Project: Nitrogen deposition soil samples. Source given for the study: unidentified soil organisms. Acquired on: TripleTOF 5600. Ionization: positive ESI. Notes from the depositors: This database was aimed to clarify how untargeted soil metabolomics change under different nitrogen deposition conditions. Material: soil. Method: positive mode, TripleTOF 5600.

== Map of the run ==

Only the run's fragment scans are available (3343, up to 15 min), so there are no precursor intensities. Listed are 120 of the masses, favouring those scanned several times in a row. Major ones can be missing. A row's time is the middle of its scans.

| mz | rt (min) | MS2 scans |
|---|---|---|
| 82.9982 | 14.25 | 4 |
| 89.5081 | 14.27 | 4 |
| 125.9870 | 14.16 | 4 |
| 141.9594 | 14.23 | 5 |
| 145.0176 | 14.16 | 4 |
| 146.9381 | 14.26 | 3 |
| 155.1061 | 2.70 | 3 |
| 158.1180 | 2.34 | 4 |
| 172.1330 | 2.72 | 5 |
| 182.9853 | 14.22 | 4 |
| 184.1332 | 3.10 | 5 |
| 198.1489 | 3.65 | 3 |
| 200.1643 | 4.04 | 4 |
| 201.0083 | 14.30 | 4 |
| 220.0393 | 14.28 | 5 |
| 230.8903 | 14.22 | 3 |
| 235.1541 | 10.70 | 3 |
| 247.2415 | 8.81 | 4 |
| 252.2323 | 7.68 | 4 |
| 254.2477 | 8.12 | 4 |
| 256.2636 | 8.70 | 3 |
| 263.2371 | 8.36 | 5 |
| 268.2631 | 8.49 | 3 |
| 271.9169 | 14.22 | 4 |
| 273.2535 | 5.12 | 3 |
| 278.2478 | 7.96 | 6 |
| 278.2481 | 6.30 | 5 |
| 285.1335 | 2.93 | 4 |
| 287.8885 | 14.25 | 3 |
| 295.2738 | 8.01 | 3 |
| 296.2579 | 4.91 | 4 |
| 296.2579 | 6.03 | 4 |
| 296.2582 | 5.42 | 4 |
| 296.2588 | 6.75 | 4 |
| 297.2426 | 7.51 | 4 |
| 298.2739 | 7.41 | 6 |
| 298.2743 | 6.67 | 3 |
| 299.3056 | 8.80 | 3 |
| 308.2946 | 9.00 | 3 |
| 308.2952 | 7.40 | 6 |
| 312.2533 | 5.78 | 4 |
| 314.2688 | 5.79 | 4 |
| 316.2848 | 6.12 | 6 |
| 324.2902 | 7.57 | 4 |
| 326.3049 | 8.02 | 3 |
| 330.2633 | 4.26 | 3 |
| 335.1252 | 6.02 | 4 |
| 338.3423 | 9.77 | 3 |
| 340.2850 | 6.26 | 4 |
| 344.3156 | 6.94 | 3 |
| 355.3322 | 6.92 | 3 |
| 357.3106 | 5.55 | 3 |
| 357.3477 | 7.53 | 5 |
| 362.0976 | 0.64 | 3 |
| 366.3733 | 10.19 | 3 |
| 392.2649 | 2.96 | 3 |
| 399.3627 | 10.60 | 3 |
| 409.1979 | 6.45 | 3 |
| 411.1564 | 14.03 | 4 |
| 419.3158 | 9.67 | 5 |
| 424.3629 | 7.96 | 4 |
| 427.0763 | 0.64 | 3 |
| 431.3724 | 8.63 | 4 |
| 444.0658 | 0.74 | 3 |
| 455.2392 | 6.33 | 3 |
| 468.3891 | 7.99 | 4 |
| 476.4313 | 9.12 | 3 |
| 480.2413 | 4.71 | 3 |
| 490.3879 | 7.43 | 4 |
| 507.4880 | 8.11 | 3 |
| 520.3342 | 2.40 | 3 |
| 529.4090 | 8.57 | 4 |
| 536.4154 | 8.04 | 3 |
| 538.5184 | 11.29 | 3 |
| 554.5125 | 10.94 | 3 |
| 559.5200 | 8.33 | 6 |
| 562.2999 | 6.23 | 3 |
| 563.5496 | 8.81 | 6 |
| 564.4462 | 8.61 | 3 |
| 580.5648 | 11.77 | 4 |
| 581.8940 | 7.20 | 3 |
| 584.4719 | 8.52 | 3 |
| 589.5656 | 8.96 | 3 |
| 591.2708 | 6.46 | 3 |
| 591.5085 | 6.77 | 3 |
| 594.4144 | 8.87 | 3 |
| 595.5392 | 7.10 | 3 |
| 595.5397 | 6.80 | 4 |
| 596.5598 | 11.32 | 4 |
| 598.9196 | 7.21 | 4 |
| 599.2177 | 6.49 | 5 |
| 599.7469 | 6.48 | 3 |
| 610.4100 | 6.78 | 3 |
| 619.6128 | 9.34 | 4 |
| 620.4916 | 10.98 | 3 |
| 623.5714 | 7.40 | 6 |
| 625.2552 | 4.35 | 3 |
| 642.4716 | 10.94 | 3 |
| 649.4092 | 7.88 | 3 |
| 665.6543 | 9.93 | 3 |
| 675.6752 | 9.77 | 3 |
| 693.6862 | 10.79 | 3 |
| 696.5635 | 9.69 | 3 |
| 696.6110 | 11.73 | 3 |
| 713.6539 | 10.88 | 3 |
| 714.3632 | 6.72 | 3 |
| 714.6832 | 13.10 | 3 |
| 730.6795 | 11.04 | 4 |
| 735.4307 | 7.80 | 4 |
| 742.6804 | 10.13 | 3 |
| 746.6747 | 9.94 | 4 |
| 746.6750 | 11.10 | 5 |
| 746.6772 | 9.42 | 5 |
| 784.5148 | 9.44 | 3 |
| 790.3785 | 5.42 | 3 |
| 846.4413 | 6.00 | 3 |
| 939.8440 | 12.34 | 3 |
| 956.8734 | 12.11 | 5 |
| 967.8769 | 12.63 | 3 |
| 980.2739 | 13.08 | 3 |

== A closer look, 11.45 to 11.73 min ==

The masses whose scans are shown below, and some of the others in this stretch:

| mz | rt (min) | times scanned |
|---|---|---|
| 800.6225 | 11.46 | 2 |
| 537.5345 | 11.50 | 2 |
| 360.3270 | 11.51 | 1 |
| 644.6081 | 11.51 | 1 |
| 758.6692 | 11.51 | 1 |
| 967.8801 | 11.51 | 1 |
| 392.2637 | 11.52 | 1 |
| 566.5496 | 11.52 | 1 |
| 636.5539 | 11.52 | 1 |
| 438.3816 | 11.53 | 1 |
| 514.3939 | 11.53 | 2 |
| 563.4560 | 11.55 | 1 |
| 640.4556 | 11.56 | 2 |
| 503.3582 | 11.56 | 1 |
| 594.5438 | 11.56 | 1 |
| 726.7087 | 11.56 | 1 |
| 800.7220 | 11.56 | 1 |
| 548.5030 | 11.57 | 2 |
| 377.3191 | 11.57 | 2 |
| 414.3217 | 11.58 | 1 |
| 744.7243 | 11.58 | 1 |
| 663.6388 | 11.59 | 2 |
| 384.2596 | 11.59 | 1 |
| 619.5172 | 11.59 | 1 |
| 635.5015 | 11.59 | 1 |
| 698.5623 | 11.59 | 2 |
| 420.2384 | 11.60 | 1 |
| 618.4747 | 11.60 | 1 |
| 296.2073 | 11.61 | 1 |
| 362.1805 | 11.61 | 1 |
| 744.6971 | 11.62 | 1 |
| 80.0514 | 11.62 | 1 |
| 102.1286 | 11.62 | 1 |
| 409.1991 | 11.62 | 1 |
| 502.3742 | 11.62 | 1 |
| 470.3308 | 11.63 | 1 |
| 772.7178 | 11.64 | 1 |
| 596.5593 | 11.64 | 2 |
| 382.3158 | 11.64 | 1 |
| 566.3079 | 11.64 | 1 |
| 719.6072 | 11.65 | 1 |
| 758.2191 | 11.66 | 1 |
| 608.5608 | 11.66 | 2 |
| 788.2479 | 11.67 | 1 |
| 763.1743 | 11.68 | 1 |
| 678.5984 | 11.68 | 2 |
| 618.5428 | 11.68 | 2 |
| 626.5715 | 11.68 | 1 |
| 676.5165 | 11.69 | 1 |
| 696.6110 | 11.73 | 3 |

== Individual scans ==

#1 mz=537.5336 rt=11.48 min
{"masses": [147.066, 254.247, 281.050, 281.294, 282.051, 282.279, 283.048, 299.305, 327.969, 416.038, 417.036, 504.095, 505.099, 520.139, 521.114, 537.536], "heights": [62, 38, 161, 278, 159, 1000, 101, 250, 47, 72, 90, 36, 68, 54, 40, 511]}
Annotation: [M+H]+ of C34H68N2O2; a weak lead is N-[2-(hexadecanoylamino)ethyl]hexadecanamide, CCCCCCCCCCCCCCCC(=O)NCCNC(=O)CCCCCCCCCCCCCCC or something close to it. Class: Fatty Acyls. A better scan would help confirm this.
Annotated peaks: 537.536 C34H69N2O2+ (precursor) | 299.305 C18H39N2O+ | 282.279 C18H36NO+ | 281.294 C18H37N2+

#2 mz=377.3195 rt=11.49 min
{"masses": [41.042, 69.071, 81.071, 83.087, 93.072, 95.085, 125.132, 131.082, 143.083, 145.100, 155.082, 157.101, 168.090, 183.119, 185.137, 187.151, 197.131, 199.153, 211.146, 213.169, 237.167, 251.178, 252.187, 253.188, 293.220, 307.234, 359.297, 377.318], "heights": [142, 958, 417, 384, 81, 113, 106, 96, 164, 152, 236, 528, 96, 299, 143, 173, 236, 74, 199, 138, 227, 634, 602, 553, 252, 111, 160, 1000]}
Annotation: Ion formula probably C28H41+. A better scan would help confirm this.

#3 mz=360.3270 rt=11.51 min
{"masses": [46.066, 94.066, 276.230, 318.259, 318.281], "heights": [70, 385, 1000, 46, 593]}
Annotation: Precursor loses C3H6 to 318.281. Small ions: 94.066 C6H8N+. No formula scored well. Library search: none.

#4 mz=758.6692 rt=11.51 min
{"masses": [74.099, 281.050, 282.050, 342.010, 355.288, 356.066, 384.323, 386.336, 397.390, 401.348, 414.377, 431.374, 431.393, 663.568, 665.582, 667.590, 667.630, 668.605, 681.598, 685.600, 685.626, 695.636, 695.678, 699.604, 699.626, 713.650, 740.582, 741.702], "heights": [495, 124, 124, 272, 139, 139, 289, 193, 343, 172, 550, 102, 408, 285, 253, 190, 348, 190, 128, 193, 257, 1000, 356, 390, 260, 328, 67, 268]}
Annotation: Precursor loses CH3NO to 713.650. No formula scored well. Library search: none.

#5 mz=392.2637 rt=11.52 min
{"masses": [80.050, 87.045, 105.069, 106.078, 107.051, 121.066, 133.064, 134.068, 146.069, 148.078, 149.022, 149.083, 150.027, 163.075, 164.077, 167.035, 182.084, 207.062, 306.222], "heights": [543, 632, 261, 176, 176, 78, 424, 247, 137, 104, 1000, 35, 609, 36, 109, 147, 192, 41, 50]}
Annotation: Small ions: 87.045 C4H7O2+, 80.050 C5H6N+. No formula scored well. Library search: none.

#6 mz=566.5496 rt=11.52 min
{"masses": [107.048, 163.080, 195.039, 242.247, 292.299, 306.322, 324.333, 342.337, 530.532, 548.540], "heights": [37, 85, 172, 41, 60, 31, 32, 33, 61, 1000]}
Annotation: Probably Cer 36:1;O2, C36H71NO3, as [M+H]+.
Annotated peaks: 548.540 C36H70NO2+ loss of H2O | 530.532 C36H68NO+ loss of 2 H2O | 292.299 C20H38N+ | 242.247 C15H32NO+

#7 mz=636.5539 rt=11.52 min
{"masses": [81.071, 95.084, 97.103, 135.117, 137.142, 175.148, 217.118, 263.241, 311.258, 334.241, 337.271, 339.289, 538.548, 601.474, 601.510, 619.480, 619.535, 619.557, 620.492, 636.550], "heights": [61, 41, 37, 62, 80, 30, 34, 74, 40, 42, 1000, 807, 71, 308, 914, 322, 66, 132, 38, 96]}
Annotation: Composition C39H74NO5+; not identified further. A better scan would help confirm this.

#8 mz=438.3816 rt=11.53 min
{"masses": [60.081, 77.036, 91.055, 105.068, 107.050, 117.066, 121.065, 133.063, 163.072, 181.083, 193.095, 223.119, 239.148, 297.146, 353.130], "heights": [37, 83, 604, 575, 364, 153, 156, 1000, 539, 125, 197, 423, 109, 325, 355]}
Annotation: Small ions: 117.066 C4H9N2O2+, 107.050 C7H7O+, 91.055 C7H7+. No formula scored well. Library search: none.

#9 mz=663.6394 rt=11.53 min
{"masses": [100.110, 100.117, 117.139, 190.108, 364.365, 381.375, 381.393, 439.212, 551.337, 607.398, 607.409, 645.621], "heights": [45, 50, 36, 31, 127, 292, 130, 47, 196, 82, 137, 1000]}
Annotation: Ion formula probably C42H83N2O3+. A better scan would help confirm this.

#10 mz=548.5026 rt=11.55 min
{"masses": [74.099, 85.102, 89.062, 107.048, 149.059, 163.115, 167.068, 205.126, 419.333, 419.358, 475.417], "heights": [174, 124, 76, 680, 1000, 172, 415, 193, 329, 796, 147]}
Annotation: Composition C35H66NO3+; not identified further. A better scan would help confirm this.

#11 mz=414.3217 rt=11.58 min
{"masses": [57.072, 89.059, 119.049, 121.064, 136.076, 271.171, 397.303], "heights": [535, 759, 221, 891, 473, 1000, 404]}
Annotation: Ion formula probably C23H44NO5+.
Annotated peaks: 121.064 C8H9O+ | 119.049 C8H7O+

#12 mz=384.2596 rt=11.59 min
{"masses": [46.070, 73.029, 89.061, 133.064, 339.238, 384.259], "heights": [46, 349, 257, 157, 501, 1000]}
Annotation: Precursor loses CH3NO to 339.238. Small ions: 73.029 C3H5O2+. No formula scored well. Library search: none.

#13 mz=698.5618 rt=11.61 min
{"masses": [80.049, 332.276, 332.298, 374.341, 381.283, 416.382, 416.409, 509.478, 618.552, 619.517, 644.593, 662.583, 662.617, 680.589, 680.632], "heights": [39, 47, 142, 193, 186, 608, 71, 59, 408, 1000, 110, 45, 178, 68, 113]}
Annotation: Likely inorganic or metal-containing ion. A better scan would help confirm this.

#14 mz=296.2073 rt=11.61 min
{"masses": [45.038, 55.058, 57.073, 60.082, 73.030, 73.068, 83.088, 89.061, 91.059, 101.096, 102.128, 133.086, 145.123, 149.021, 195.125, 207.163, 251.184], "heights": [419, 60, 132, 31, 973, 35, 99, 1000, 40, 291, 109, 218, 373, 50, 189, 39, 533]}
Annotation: C13H30NO6+; most likely C13H26O6 as [M+NH4]+. No structure assigned.
Annotated peaks: 251.184 C12H27O5+ loss of CH3NO | 195.125 C11H17NO2+• | 145.123 C8H17O2+ | 133.086 C6H13O3+ | 101.096 C6H13O+ | 89.061 C4H9O2+
Candidates for C13H26O6 [M+NH4]+, with the chance of each: CCCCOCCOCCOCCOCCOC=O (in silico) (0.22) | something else (0.78)

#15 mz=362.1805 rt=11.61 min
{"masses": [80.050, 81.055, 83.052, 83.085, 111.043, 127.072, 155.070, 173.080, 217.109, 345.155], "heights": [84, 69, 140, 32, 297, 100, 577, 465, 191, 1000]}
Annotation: C16H28NO8+; most likely C16H24O8 as [M+NH4]+. No structure assigned. Class: Carboxylic acids and derivatives.
Annotated peaks: 345.155 C16H25O8+ loss of NH3 | 217.109 C10H17O5+ | 155.070 C8H11O3+
Candidates for C16H24O8 [M+NH4]+, with the chance of each: 1,4,11,14-tetraoxacycloicosane-5,10,15,20-tetrone, O=C1CCCCC(=O)OCCOC(=O)CCCCC(=O)OCCO1 (0.33) | 1,6,11,16-tetraoxacycloicosane-2,5,12,15-tetrone, O=C1CCC(=O)OCCCCOC(=O)CCC(=O)OCCCCO1 (0.03) | something else (0.64)

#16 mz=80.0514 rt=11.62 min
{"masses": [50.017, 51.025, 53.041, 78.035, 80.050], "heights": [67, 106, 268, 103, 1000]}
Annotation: Composition C5H6N+; not identified further.

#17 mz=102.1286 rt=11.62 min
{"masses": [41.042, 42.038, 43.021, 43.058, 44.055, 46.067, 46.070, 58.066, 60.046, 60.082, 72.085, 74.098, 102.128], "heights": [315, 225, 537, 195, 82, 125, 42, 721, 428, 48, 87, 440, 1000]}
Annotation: Precursor loses C2H4 to 74.098, C4H8 to 46.067. Small ions: 60.082 C3H10N+. No formula scored well. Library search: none.

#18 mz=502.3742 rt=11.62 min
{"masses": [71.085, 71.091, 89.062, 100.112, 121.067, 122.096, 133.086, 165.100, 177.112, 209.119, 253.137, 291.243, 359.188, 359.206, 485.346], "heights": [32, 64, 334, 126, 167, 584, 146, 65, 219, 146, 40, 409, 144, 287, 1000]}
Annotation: Precursor loses NH3 to 485.346. Small ions: 122.096 C8H12N+, 100.112 C6H14N+. No formula scored well. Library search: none.

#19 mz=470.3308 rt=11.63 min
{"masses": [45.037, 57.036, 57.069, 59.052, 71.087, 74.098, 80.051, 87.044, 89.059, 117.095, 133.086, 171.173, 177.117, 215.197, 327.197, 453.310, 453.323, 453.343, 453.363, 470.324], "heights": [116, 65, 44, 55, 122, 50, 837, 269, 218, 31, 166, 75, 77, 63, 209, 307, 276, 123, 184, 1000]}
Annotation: Small ions: 89.059 C4H9O2+, 87.044 C4H7O2+, 80.051 C5H6N+, 57.069 C4H9+. No formula scored well. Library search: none.

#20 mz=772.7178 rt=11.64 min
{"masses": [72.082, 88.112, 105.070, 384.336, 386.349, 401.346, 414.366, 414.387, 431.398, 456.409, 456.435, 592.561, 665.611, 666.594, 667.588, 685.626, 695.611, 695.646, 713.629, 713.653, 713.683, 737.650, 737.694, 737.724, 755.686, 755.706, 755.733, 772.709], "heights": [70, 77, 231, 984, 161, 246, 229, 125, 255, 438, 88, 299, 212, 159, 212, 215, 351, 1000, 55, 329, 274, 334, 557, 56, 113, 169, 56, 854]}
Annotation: Small ions: 105.070 C8H9+, 88.112 C5H14N+, 72.082 C4H10N+. No formula scored well. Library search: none.

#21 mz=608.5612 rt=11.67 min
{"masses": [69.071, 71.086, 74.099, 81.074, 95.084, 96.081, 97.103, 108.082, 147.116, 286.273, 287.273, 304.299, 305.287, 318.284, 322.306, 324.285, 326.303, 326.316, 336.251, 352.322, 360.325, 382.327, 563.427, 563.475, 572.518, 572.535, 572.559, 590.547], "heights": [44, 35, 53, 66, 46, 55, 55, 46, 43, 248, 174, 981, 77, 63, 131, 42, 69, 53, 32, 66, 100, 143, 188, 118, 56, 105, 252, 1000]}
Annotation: Ion formula probably C38H74NO4+. This ion alone may not settle the call.

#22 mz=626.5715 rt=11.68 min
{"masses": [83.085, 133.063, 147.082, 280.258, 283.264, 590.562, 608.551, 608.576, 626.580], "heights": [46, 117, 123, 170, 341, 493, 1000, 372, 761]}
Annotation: Ion formula probably C38H76NO5+. This ion alone may not settle the call.

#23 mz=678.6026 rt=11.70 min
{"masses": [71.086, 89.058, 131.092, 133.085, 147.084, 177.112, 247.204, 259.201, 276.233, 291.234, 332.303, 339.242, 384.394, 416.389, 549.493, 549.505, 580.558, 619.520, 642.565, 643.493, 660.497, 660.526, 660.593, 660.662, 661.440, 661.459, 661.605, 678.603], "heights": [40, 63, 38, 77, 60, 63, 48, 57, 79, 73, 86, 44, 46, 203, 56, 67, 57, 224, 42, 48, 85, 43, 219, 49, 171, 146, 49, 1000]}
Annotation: Ion formula probably C42H80NO5+.

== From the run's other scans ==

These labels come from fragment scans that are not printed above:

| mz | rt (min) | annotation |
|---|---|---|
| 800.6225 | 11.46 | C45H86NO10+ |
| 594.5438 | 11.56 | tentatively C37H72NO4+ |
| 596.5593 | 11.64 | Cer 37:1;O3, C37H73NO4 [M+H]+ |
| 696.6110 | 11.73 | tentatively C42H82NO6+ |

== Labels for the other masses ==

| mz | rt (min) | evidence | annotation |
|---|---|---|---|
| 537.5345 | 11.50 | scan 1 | tentatively N-[2-(hexadecanoylamino)ethyl]hexadecanamide or an isomer, C34H68N2O2 [M+H]+, usually a lab contaminant |
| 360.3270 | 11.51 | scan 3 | no label |
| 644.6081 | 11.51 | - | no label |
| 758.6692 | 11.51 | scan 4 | no label |
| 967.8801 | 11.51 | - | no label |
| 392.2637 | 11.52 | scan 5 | no label |
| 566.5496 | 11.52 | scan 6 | likely Cer 36:1;O2, C36H71NO3 [M+H]+ |
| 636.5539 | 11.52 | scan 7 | probably C39H74NO5+ |
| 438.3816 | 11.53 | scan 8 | no label |
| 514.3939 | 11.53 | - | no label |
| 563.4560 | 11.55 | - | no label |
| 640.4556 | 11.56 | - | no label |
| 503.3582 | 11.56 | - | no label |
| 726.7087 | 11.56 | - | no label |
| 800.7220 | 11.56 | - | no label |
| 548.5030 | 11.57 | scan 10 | probably C35H66NO3+ |
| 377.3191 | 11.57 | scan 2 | tentatively C28H41+ |
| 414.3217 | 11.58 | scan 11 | tentatively C23H44NO5+ |
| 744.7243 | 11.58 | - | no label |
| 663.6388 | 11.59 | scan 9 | tentatively C42H83N2O3+ |
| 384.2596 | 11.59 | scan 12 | no label |
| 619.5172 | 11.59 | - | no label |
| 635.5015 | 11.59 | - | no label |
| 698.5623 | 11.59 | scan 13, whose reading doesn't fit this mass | no label |
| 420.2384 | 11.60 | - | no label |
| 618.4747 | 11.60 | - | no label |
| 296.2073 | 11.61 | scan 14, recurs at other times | probably C13H26O6 [M+NH4]+ (perhaps background, or a peak's tail) |
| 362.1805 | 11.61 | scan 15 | probably C16H24O8 [M+NH4]+ |
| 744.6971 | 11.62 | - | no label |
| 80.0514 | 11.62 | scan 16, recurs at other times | probably C5H6N+ (perhaps background, or a peak's tail) |
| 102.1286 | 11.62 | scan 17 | no label |
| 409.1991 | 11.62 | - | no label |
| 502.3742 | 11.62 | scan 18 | no label |
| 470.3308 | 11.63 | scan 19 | no label |
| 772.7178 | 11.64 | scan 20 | no label |
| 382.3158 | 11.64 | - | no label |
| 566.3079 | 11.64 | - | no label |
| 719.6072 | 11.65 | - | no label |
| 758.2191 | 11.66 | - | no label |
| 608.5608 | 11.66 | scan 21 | tentatively C38H74NO4+ |
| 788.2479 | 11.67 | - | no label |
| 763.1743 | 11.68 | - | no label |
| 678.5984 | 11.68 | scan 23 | tentatively C42H80NO5+ |
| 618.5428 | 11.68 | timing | probably [M+Na]+ of the molecule that gives 596.5593 (Cer 37:1;O3) |
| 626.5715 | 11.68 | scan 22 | tentatively C38H76NO5+ |
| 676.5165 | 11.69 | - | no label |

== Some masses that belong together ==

- At 11.64 min, 2 masses probably come from one molecule, Cer 37:1;O3 (C37H73NO4): 596.5593 [M+H]+ and 618.5428 [M+Na]+.